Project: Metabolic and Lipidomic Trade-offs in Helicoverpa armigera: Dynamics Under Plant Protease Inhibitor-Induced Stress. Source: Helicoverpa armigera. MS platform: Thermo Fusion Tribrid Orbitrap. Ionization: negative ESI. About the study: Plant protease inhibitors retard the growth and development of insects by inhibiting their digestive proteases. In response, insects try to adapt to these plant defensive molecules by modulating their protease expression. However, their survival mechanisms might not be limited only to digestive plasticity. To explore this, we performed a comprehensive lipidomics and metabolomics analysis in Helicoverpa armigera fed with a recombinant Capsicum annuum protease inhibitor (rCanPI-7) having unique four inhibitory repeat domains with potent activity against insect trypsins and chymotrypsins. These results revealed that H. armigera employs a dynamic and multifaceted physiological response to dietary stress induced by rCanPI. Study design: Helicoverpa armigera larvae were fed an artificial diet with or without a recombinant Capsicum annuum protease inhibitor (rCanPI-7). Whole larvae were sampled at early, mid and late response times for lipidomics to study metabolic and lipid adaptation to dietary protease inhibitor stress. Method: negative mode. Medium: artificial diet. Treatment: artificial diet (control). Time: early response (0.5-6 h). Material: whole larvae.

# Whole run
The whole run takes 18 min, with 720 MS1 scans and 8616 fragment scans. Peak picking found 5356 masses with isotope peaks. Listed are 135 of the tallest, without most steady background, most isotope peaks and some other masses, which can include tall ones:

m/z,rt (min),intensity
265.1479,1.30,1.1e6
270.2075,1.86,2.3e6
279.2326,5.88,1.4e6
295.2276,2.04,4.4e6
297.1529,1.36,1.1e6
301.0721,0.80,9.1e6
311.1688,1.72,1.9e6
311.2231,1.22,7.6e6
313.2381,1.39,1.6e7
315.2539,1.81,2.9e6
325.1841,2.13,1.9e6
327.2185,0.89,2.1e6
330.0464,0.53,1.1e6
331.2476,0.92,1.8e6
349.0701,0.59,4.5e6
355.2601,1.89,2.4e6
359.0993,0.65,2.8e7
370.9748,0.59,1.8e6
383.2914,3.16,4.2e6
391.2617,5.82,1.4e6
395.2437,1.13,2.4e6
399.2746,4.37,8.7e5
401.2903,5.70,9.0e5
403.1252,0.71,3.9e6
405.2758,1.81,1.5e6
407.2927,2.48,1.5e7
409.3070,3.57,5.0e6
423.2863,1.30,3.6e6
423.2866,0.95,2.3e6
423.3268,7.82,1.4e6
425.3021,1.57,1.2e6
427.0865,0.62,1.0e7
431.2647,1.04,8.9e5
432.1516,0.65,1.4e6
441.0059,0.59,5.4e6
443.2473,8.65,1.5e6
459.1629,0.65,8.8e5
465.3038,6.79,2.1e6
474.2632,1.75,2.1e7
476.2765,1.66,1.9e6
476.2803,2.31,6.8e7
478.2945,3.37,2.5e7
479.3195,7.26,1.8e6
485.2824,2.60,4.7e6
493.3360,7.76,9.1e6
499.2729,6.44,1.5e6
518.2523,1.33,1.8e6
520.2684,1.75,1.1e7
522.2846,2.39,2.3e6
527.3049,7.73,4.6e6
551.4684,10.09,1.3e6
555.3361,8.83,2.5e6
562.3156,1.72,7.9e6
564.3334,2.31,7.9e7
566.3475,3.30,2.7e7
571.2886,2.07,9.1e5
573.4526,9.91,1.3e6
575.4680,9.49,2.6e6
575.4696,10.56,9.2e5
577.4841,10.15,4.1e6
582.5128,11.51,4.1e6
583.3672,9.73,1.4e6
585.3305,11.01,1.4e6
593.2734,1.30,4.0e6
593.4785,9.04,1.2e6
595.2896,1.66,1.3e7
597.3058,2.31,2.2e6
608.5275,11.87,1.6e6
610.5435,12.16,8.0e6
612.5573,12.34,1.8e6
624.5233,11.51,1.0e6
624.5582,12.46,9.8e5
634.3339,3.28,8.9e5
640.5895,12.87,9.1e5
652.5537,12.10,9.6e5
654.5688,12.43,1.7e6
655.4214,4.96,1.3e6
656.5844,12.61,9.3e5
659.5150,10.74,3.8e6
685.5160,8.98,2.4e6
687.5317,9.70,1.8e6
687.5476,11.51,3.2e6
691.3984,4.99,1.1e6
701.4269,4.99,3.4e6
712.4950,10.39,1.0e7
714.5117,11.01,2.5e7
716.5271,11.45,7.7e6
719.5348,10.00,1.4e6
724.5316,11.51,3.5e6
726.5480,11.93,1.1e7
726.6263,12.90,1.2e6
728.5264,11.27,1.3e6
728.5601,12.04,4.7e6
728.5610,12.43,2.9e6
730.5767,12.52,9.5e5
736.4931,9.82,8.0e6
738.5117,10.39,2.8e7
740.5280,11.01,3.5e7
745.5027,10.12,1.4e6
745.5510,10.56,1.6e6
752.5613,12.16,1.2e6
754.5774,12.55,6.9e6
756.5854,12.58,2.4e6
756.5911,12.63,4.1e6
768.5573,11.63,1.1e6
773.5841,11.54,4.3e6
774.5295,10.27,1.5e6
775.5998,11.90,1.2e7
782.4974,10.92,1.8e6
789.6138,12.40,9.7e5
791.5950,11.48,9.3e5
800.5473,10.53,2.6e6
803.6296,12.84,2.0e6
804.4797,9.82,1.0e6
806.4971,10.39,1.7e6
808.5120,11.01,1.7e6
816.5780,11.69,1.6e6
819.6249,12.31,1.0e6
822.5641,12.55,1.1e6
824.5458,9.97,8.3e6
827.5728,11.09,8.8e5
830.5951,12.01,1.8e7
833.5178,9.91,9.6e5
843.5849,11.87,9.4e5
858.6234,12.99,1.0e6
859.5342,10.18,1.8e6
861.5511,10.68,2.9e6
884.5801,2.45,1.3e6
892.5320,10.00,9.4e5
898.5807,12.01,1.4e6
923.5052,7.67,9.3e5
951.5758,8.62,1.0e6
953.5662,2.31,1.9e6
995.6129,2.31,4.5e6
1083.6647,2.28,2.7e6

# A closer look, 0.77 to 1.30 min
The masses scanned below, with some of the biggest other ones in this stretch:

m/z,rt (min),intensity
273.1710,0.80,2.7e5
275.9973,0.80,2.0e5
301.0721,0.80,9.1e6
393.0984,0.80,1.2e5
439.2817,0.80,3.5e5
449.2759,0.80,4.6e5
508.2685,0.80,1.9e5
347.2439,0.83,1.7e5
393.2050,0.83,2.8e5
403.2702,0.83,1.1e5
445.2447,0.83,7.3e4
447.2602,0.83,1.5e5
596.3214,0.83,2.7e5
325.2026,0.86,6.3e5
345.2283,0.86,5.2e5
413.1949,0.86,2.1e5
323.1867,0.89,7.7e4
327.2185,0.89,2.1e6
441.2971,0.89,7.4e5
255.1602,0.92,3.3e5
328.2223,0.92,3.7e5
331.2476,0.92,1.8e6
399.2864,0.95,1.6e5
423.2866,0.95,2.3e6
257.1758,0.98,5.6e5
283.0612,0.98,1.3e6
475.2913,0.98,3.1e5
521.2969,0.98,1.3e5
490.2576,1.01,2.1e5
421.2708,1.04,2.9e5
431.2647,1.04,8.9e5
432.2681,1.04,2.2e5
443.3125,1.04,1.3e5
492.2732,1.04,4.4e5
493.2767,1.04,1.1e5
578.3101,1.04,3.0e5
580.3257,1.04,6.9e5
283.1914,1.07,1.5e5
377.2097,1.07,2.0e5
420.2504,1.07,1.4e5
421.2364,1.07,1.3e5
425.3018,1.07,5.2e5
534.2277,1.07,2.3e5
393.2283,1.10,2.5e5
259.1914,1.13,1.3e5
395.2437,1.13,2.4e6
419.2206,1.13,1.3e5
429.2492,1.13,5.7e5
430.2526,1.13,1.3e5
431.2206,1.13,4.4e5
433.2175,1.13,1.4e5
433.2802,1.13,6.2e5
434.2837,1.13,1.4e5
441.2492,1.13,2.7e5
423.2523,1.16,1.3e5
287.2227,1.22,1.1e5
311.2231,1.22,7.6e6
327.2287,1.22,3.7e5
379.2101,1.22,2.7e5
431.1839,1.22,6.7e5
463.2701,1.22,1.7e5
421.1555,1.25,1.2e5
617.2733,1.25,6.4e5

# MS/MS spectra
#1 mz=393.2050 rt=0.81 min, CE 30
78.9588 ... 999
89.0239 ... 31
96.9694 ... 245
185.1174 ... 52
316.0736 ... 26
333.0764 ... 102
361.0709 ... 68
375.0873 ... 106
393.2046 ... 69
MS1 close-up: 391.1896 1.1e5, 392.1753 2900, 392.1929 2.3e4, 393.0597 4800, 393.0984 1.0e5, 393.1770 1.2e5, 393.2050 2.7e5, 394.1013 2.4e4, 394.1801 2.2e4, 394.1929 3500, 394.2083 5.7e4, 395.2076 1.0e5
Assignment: Likely formula C18H35O7P ([M-H]-, ion C18H34O7P-). (p = 0.98).
Peaks:
78.9588 O3P-
96.9694 H2O4P-
185.1174 C10H17O3-
393.2046 precursor

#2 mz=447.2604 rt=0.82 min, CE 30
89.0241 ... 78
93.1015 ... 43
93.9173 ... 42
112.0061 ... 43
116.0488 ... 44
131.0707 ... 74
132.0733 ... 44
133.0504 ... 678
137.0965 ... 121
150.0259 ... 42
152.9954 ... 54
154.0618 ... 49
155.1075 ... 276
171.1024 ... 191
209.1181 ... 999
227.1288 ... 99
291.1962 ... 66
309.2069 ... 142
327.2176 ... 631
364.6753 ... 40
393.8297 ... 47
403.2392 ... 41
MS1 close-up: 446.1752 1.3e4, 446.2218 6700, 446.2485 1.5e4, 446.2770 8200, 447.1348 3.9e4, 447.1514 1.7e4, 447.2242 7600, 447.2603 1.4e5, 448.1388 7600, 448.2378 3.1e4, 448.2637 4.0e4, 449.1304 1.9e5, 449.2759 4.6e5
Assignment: Composition C22H39O9-; not identified further. (p = 0.95). Likely class: Fatty Acyls.
Peaks:
89.0241 C3H5O3-
131.0707 C6H11O3-
133.0504 C5H9O4-
137.0965 C9H13O-
155.1075 C9H15O2-
171.1024 C9H15O3-
209.1181 C12H17O3-
227.1288 C12H19O4-
309.2069 C18H29O4-
327.2176 C18H31O5-

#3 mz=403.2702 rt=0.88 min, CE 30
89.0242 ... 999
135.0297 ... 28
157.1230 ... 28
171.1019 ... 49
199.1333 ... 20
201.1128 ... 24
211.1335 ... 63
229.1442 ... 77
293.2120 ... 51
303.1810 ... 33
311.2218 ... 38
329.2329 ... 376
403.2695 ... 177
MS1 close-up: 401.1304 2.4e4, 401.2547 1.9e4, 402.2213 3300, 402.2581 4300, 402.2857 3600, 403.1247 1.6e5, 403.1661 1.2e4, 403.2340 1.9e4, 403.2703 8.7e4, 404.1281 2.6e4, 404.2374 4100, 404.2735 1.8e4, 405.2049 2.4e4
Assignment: Composition C21H39O7-; not identified further. (p = 1.00). Likely class: Fatty Acyls.
Peaks:
89.0242 C3H5O3-
171.1019 C9H15O3-
211.1335 C12H19O3-
229.1442 C12H21O4-
293.2120 C18H29O3-
329.2329 C18H33O5-
403.2695 precursor

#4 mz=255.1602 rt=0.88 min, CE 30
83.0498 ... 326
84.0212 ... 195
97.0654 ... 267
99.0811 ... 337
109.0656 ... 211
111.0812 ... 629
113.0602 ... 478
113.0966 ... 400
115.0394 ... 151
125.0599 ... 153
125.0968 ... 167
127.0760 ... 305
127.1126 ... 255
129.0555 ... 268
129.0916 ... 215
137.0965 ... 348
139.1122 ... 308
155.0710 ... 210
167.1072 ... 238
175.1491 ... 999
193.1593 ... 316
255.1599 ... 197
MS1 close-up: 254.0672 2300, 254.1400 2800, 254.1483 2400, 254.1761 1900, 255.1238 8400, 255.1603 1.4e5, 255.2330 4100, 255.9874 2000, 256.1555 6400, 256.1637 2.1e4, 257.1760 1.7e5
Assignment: Composition C14H23O4-; not identified further. (p = 1.00).
Peaks:
83.0498 C5H7O-
97.0654 C6H9O-
99.0811 C6H11O-
109.0656 C7H9O-
111.0812 C7H11O-
113.0602 C6H9O2-
113.0966 C7H13O-
115.0394 C5H7O3-
125.0599 C7H9O2-
125.0968 C8H13O-
127.0760 C7H11O2-
127.1126 C8H15O-
129.0555 C6H9O3-
129.0916 C7H13O2-
137.0965 C9H13O-
139.1122 C9H15O-
155.0710 C8H11O3-
167.1072 C10H15O2-
175.1491 C13H19-
193.1593 C13H21O-
255.1599 precursor

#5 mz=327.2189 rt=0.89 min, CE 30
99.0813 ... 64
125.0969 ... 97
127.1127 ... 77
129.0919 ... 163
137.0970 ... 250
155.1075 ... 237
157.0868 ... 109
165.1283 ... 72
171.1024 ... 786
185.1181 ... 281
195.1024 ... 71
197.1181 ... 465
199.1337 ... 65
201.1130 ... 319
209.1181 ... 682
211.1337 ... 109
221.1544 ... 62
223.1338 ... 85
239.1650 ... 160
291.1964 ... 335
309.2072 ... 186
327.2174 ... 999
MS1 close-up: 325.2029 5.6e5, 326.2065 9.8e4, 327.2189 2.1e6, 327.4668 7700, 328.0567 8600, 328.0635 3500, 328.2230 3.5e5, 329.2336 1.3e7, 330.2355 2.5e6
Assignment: Composition C18H31O5-; not identified further. (p = 1.00).
Peaks:
99.0813 C6H11O-
125.0969 C8H13O-
127.1127 C8H15O-
129.0919 C7H13O2-
137.0970 C9H13O-
155.1075 C9H15O2-
157.0868 C8H13O3-
165.1283 C11H17O-
171.1024 C9H15O3-
185.1181 C10H17O3-
195.1024 C11H15O3-
197.1181 C11H17O3-
199.1337 C11H19O3-
201.1130 C10H17O4-
209.1181 C12H17O3-
211.1337 C12H19O3-
221.1544 C14H21O2-
223.1338 C13H19O3-
239.1650 C14H23O3-
291.1964 C18H27O3-
309.2072 C18H29O4-
327.2174 precursor

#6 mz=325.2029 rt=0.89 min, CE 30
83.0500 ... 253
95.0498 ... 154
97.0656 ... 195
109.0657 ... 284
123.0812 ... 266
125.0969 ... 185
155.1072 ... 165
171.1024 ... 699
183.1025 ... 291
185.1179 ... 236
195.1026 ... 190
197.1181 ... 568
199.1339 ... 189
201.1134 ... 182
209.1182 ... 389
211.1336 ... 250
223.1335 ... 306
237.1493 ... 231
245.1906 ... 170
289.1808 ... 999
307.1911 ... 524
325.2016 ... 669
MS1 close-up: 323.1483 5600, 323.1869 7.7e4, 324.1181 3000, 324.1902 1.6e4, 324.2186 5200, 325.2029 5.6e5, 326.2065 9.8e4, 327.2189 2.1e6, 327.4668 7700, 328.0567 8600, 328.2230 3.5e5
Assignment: Composition C18H29O5-; not identified further. (p = 1.00).
Peaks:
83.0500 C5H7O-
95.0498 C6H7O-
97.0656 C6H9O-
109.0657 C7H9O-
123.0812 C8H11O-
125.0969 C8H13O-
155.1072 C9H15O2-
171.1024 C9H15O3-
183.1025 C10H15O3-
185.1179 C10H17O3-
195.1026 C11H15O3-
197.1181 C11H17O3-
199.1339 C11H19O3-
201.1134 C10H17O4-
209.1182 C12H17O3-
211.1336 C12H19O3-
223.1335 C13H19O3-
237.1493 C14H21O3-
245.1906 C17H25O-
289.1808 C18H25O3-
307.1911 C18H27O4-
325.2016 precursor

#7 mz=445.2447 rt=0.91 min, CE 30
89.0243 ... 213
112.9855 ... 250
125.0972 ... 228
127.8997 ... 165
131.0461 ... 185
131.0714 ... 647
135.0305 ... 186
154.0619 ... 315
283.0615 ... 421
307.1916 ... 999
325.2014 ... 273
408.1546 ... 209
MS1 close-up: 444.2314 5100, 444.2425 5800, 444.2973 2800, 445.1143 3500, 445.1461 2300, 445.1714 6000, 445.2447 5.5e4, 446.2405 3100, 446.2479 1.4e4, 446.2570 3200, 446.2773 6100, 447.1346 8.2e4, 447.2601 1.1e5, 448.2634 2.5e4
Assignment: Ion formula probably C20H36F3O7-. Another ion of the same compound would help confirm this. (p = 0.81).
Peaks:
89.0243 C3H5O3-
112.9855 C2F3O2-
125.0972 C8H13O-
131.0714 C6H11O3-
135.0305 C4H7O5-

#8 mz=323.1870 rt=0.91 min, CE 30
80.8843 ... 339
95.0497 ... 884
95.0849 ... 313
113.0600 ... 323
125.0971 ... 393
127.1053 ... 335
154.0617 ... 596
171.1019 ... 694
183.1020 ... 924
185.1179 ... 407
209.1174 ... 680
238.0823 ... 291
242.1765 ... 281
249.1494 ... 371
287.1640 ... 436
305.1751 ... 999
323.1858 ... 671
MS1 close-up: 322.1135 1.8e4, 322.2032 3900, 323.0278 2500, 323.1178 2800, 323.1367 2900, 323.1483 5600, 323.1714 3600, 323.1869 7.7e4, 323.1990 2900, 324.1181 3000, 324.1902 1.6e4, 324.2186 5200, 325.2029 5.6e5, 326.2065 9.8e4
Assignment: Composition C18H27O5-; not identified further. (p = 0.91).
Peaks:
95.0497 C6H7O-
113.0600 C6H9O2-
125.0971 C8H13O-
171.1019 C9H15O3-
183.1020 C10H15O3-
185.1179 C10H17O3-
209.1174 C12H17O3-
249.1494 C15H21O3-
287.1640 C18H23O3-
305.1751 C18H25O4-
323.1858 precursor

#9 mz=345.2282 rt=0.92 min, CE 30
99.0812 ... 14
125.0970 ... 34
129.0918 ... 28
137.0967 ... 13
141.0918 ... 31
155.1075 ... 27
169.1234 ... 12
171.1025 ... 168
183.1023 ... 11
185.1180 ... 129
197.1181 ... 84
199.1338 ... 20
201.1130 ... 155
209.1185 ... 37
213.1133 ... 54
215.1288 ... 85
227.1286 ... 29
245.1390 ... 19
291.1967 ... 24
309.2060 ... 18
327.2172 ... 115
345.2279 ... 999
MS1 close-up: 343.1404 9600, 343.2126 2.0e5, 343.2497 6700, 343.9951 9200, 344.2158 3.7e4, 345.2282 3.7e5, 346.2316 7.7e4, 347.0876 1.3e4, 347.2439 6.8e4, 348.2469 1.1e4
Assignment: Likely formula C18H34O6 ([M-H]-, ion C18H33O6-). (p = 1.00). Likely class: Fatty Acyls.
Ranked candidates for C18H34O6 [M-H]-:
CCCCCC(O)C(O)C1OC1C(O)CCCCCCCC(=O)O, p=0.11
other, p=0.89
Peaks:
99.0812 C6H11O-
125.0970 C8H13O-
129.0918 C7H13O2-
137.0967 C9H13O-
141.0918 C8H13O2-
155.1075 C9H15O2-
169.1234 C10H17O2-
171.1025 C9H15O3-
183.1023 C10H15O3-
185.1180 C10H17O3-
197.1181 C11H17O3-
199.1338 C11H19O3-
201.1130 C10H17O4-
213.1133 C11H17O4-
215.1288 C11H19O4-
227.1286 C12H19O4-
245.1390 C12H21O5-
291.1967 C18H27O3-
309.2060 C18H29O4-
327.2172 C18H31O5-
345.2279 precursor

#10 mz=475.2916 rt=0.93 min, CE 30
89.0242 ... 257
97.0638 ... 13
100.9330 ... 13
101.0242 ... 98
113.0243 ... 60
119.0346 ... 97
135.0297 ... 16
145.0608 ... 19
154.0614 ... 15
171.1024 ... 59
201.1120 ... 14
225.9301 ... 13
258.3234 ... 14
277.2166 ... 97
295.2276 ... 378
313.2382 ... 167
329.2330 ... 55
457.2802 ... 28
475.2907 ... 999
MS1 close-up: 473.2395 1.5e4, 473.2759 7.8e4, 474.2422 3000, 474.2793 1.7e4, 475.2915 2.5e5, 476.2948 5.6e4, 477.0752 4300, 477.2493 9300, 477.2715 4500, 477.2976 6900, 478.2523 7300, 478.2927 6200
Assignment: Likely formula C24H44O9 ([M-H]-, ion C24H43O9-). (p = 0.99).
Ranked candidates for C24H44O9 [M-H]-:
CCCCCC=CCC(OC1OC(CO)C(O)C(O)C1O)C(O)CCCCCCCC(=O)O (in silico), p=0.07
CCCCCC=CCC(O)C(CCCCCCCC(=O)O)OC1OC(CO)C(O)C(O)C1O (in silico), p=0.03
other, p=0.90
Peaks:
89.0242 C3H5O3-
101.0242 C4H5O3-
113.0243 C5H5O3-
119.0346 C4H7O4-
135.0297 C4H7O5-
171.1024 C9H15O3-
277.2166 C18H29O2-
295.2276 C18H31O3-
313.2382 C18H33O4-
329.2330 C18H33O5-
457.2802 C24H41O8-
475.2907 precursor

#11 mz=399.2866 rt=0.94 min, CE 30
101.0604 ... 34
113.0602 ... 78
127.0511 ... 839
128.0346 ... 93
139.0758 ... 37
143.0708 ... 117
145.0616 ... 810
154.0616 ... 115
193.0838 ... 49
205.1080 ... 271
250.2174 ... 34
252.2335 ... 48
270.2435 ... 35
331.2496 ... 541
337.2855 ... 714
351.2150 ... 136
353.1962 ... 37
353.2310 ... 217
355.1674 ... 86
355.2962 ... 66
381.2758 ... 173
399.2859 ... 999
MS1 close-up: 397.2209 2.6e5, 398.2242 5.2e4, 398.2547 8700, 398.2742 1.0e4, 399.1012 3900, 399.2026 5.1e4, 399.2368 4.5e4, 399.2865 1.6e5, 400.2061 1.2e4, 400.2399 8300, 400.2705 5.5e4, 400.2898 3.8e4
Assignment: Likely formula C21H40N2O5 ([M-H]-, ion C21H39N2O5-). (p = 0.99). Likely class: Carboxylic acids and derivatives.
Ranked candidates for C21H40N2O5 [M-H]-:
NC(=O)CCC(NC(=O)CCCCCCCCCCCCCCCO)C(=O)O (in silico), p=0.05
CCCCCCCCC(O)CCCCCCC(=O)NC(CCC(N)=O)C(=O)O (in silico), p=0.04
CCCCCCC(O)CCCCCCCCC(=O)NC(CCC(N)=O)C(=O)O (in silico), p=0.03
other, p=0.88
Peaks:
101.0604 C5H9O2-
113.0602 C6H9O2-
127.0511 C5H7N2O2-
128.0346 C5H6NO3-
139.0758 C8H11O2-
143.0708 C7H11O3-
145.0616 C5H9N2O3-
193.0838 C6H13N2O5-
205.1080 C9H17O5-
250.2174 C16H28NO-
252.2335 C16H30NO-
270.2435 C16H32NO2-
331.2496 C18H35O5-
337.2855 C20H37N2O2-
353.2310 C20H33O5-
355.2962 C20H39N2O3-
381.2758 C21H37N2O4-
399.2859 precursor

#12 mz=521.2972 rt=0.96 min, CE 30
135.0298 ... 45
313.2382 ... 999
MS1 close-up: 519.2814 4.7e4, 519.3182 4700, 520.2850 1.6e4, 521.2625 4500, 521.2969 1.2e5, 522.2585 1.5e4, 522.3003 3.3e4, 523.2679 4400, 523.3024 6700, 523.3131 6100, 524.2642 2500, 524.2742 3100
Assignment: Comes out with scan 10, and together they fit one molecule, C24H44O9, as [M-H]- there and [M+HCOO]- here. That would make the ion C25H45O11-.
Peaks:
135.0298 C4H7O5-
313.2382 C18H33O4-

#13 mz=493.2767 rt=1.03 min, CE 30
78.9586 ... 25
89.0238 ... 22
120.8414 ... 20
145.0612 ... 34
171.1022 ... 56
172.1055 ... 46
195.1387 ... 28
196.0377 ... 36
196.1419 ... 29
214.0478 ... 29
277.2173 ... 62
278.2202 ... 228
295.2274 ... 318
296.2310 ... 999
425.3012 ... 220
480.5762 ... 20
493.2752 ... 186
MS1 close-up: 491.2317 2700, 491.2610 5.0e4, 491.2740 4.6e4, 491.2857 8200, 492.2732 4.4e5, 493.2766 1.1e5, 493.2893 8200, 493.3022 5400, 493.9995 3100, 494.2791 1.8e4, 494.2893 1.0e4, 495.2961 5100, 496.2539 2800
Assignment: Composition C23H43NO8P-; not identified further. The selected precursor is its M+1 isotope peak.

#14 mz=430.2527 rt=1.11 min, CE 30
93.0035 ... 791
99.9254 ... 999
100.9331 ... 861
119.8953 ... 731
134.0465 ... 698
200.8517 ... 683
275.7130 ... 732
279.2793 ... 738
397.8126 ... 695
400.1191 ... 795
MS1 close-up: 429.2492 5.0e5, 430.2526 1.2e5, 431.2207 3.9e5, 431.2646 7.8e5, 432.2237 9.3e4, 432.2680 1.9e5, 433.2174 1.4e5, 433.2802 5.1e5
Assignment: Ion formula probably C22H37O8-. The selected precursor is its M+1 isotope peak.

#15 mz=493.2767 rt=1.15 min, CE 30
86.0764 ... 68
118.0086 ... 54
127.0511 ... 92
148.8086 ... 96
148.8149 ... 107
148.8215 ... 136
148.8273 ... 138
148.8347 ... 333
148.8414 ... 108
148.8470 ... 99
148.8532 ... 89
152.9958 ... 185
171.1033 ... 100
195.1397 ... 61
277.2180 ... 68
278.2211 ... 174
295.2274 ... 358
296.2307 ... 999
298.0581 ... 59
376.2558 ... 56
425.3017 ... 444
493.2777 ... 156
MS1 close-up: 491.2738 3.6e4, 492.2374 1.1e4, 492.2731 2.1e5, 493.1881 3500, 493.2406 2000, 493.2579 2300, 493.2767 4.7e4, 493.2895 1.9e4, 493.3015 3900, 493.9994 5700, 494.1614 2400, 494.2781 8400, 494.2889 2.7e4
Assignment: Composition C23H43NO8P-; not identified further. The selected precursor is its M+1 isotope peak.

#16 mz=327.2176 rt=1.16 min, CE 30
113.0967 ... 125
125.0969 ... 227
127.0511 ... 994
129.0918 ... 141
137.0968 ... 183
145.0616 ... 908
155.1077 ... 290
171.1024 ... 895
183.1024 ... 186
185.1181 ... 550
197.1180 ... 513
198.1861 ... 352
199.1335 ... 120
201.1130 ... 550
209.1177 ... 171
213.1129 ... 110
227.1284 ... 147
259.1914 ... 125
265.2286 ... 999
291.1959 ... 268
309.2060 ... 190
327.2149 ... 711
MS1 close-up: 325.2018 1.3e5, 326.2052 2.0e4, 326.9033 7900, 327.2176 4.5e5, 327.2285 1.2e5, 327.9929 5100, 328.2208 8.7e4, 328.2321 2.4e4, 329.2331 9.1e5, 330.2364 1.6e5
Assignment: This mass peaks at the same time as that of scan 9, and the two masses fit one molecule, C18H34O6, as [M-H]- there and [M-H-H2O]- here. From this scan alone: Precursor loses H2O to 309.2060, 2 H2O to 291.1959. No confident formula. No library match.

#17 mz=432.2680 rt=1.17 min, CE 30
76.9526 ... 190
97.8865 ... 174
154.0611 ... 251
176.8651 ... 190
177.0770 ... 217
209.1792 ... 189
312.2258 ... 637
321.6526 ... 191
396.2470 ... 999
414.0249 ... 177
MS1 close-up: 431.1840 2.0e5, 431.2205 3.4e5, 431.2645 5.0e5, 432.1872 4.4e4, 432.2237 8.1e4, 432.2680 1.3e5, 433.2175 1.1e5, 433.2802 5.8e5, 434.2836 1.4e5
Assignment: Ion formula probably C22H39O8-. The selected precursor is its M+1 isotope peak. The spectrum may be mixed.

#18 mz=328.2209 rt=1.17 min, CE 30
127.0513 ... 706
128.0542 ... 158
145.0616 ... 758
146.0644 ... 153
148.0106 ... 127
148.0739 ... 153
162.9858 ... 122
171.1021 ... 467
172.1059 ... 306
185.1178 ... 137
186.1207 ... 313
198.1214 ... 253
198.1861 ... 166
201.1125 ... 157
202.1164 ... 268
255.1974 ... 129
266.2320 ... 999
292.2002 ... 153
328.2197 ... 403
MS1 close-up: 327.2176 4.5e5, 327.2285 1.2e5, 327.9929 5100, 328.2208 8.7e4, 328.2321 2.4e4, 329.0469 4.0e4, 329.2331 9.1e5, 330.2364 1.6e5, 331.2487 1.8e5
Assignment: Ion formula probably C18H31O5-. The selected precursor is its M+1 isotope peak.

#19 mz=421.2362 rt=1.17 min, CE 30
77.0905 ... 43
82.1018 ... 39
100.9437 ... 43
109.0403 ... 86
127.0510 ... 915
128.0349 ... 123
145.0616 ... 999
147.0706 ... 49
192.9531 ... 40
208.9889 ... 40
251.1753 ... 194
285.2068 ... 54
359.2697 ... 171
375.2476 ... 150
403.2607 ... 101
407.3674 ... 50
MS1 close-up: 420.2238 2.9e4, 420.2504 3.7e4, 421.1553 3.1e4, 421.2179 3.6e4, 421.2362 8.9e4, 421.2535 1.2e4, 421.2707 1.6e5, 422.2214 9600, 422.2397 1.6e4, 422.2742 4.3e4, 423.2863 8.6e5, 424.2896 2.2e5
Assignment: Ranked ion formulas (unconfirmed): C19H37N2O6S-, score 0.12. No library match. The spectrum may be mixed.

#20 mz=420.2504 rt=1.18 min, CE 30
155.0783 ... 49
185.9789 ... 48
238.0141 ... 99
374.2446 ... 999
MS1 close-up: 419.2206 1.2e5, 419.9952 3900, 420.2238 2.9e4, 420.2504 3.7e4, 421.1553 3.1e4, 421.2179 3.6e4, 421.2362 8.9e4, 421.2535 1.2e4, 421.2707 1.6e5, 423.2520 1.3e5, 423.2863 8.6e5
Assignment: Ion formula probably C22H34N3O5-. (p = 0.83).
Peaks:
374.2446 C21H32N3O3-

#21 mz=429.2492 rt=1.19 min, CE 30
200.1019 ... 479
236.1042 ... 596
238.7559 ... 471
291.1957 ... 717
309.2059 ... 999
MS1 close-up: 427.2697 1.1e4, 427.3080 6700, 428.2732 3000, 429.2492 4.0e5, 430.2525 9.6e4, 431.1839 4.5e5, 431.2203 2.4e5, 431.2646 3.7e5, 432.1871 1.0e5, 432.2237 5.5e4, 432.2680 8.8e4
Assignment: Ion formula probably C22H37O8-. (p = 0.83).
Peaks:
236.1042 C13H16O4-•
291.1957 C18H27O3-
309.2059 C18H29O4-

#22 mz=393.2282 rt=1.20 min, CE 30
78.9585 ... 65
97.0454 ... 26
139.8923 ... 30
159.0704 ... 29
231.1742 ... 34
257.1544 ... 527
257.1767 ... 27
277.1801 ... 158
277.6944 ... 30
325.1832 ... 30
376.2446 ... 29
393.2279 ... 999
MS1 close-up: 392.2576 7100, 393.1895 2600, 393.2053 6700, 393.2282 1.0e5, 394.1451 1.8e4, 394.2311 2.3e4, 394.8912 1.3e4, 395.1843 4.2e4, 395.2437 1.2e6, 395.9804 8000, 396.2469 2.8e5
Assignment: Ion formula probably C22H33O6-. (p = 0.52).
Peaks:
231.1742 C16H23O-
257.1544 C17H21O2-
257.1767 C14H25O4-
277.1801 C17H25O3-
393.2279 precursor

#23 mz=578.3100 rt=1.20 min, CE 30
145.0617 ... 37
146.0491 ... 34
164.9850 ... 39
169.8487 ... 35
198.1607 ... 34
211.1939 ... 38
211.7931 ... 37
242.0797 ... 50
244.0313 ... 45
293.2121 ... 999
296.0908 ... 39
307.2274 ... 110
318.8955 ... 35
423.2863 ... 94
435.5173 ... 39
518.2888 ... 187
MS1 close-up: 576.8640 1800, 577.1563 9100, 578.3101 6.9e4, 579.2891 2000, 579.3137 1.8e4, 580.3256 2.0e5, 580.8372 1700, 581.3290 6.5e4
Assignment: Tentatively the lipid LPC 18:3;O (C26H48NO8P, [M+HCOO]-). (p = 0.81).
Peaks:
242.0797 C7H17NO6P-
293.2121 C18H29O3-
307.2274 C19H31O3-
423.2863 C21H44O6P-
518.2888 C25H45NO8P-

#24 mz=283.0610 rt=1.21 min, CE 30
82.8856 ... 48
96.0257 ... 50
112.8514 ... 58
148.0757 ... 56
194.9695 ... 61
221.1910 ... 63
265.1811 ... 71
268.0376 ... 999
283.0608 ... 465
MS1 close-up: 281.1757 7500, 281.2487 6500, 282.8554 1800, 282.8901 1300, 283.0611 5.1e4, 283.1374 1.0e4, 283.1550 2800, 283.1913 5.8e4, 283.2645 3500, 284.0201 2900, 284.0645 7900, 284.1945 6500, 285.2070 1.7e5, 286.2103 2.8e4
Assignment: Tentatively Acacetin, COc1ccc(-c2cc(=O)c3c(O)cc(O)cc3o2)cc1 or a related isomer (C16H12O5, [M-H]-). (p = 0.69) The spectrum may be mixed.
Peaks:
268.0376 C15H8O5-•
283.0608 precursor

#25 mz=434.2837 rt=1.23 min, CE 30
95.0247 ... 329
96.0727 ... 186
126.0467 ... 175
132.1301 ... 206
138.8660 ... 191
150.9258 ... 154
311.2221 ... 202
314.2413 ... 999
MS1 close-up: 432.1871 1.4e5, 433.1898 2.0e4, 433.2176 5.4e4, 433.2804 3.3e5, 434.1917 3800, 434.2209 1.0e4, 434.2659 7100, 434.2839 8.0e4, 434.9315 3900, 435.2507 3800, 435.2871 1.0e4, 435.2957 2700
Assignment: Composition C22H41O8-; not identified further. The selected precursor is its M+1 isotope peak.

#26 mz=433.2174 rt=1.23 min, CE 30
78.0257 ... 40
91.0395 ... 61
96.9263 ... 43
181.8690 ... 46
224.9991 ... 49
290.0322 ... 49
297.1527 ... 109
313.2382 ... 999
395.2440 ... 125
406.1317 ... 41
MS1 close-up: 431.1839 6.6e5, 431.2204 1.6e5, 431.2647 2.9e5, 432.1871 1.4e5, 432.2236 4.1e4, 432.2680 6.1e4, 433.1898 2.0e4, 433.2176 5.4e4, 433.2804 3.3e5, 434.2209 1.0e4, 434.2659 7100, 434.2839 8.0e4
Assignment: Ion formula probably C22H36ClO6-. The selected precursor is its M+2 isotope peak. (p = 0.62) The spectrum may be mixed.

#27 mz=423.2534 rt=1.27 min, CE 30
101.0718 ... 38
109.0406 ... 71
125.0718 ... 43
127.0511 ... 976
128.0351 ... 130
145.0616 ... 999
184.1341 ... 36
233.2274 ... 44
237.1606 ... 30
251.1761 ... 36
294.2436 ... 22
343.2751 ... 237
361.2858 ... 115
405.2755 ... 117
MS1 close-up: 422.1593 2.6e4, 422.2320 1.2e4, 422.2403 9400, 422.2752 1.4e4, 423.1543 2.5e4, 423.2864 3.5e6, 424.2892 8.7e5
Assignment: No confident formula. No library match. The spectrum may be mixed.

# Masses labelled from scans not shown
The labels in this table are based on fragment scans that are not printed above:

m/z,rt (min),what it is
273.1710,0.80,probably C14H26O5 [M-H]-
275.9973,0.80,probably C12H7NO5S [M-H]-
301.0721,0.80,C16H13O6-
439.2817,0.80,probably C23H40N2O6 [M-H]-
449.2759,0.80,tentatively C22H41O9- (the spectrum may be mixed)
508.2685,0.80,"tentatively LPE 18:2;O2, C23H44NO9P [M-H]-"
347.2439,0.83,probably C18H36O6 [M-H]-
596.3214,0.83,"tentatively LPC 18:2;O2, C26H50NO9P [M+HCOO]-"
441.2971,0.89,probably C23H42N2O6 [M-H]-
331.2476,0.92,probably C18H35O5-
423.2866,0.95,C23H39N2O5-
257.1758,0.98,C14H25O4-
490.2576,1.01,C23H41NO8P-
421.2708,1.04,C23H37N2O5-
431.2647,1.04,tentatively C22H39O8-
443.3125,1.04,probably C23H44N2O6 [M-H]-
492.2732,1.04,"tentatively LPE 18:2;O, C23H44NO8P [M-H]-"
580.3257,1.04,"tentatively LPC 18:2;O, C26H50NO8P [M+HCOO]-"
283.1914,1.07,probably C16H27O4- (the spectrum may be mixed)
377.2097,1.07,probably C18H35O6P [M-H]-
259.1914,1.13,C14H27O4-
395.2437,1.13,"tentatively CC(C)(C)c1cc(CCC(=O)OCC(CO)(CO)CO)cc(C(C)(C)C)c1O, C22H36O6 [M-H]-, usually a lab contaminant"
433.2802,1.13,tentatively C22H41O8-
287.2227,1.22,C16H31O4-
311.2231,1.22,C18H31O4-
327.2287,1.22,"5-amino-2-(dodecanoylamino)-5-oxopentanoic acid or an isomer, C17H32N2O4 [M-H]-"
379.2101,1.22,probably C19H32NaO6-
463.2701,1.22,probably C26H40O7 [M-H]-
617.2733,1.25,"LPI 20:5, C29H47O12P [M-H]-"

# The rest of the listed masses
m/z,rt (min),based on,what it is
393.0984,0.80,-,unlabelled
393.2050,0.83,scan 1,probably C18H35O7P [M-H]-
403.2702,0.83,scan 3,C21H39O7-
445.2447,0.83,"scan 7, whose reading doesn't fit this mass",unlabelled
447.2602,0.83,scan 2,C22H39O9-
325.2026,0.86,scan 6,C18H29O5-
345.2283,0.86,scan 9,probably C18H34O6 [M-H]-
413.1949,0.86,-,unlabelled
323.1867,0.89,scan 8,C18H27O5-
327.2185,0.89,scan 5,C18H31O5-
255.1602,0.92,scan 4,C14H23O4-
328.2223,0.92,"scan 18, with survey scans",probably an isotope peak of 327.2185
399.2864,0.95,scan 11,probably C21H40N2O5 [M-H]-
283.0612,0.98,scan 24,"tentatively Acacetin or an isomer, C16H12O5 [M-H]- (the spectrum may be mixed)"
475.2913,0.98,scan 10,probably C24H44O9 [M-H]-
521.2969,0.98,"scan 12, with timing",probably [M+HCOO]- of the molecule that gives 475.2913 (C24H44O9)
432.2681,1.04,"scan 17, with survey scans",probably an isotope peak of 431.2647
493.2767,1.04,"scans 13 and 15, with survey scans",probably an isotope peak of 492.2732
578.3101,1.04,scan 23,"tentatively LPC 18:3;O, C26H48NO8P [M+HCOO]-"
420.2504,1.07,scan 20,tentatively C22H34N3O5-
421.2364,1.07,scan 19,unlabelled
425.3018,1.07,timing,probably [M-H-H2O]- of the molecule that gives 443.3125 (C23H44N2O6)
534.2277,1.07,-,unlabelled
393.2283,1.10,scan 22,tentatively C22H33O6-
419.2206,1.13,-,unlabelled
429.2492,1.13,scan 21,tentatively C22H37O8-
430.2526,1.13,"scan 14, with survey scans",probably an isotope peak of 429.2492
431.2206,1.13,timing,"probably [M+Cl]- of the molecule that gives 395.2437 (C22H36O6), usually a lab contaminant"
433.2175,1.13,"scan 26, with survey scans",probably an isotope peak of 431.2206
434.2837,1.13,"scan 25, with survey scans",probably an isotope peak of 433.2802
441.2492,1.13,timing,"probably [M+HCOO]- of the molecule that gives 395.2437 (C22H36O6), usually a lab contaminant"
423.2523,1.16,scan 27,unlabelled
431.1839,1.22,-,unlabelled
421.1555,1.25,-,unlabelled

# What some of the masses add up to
- At 0.98 min, 2 masses probably come from one molecule, C24H44O9: 475.2913 [M-H]- and 521.2969 [M+HCOO]-.
- At 1.04 min, 2 masses probably come from one molecule, C23H44N2O6: 443.3125 [M-H]- and 425.3018 [M-H-H2O]-.
- At 1.13 min, 3 masses probably come from one molecule, tentatively CC(C)(C)c1cc(CCC(=O)OCC(CO)(CO)CO)cc(C(C)(C)C)c1O (C22H36O6), usually a lab contaminant: 395.2437 [M-H]-, 441.2492 [M+HCOO]- and 431.2206 [M+Cl]-.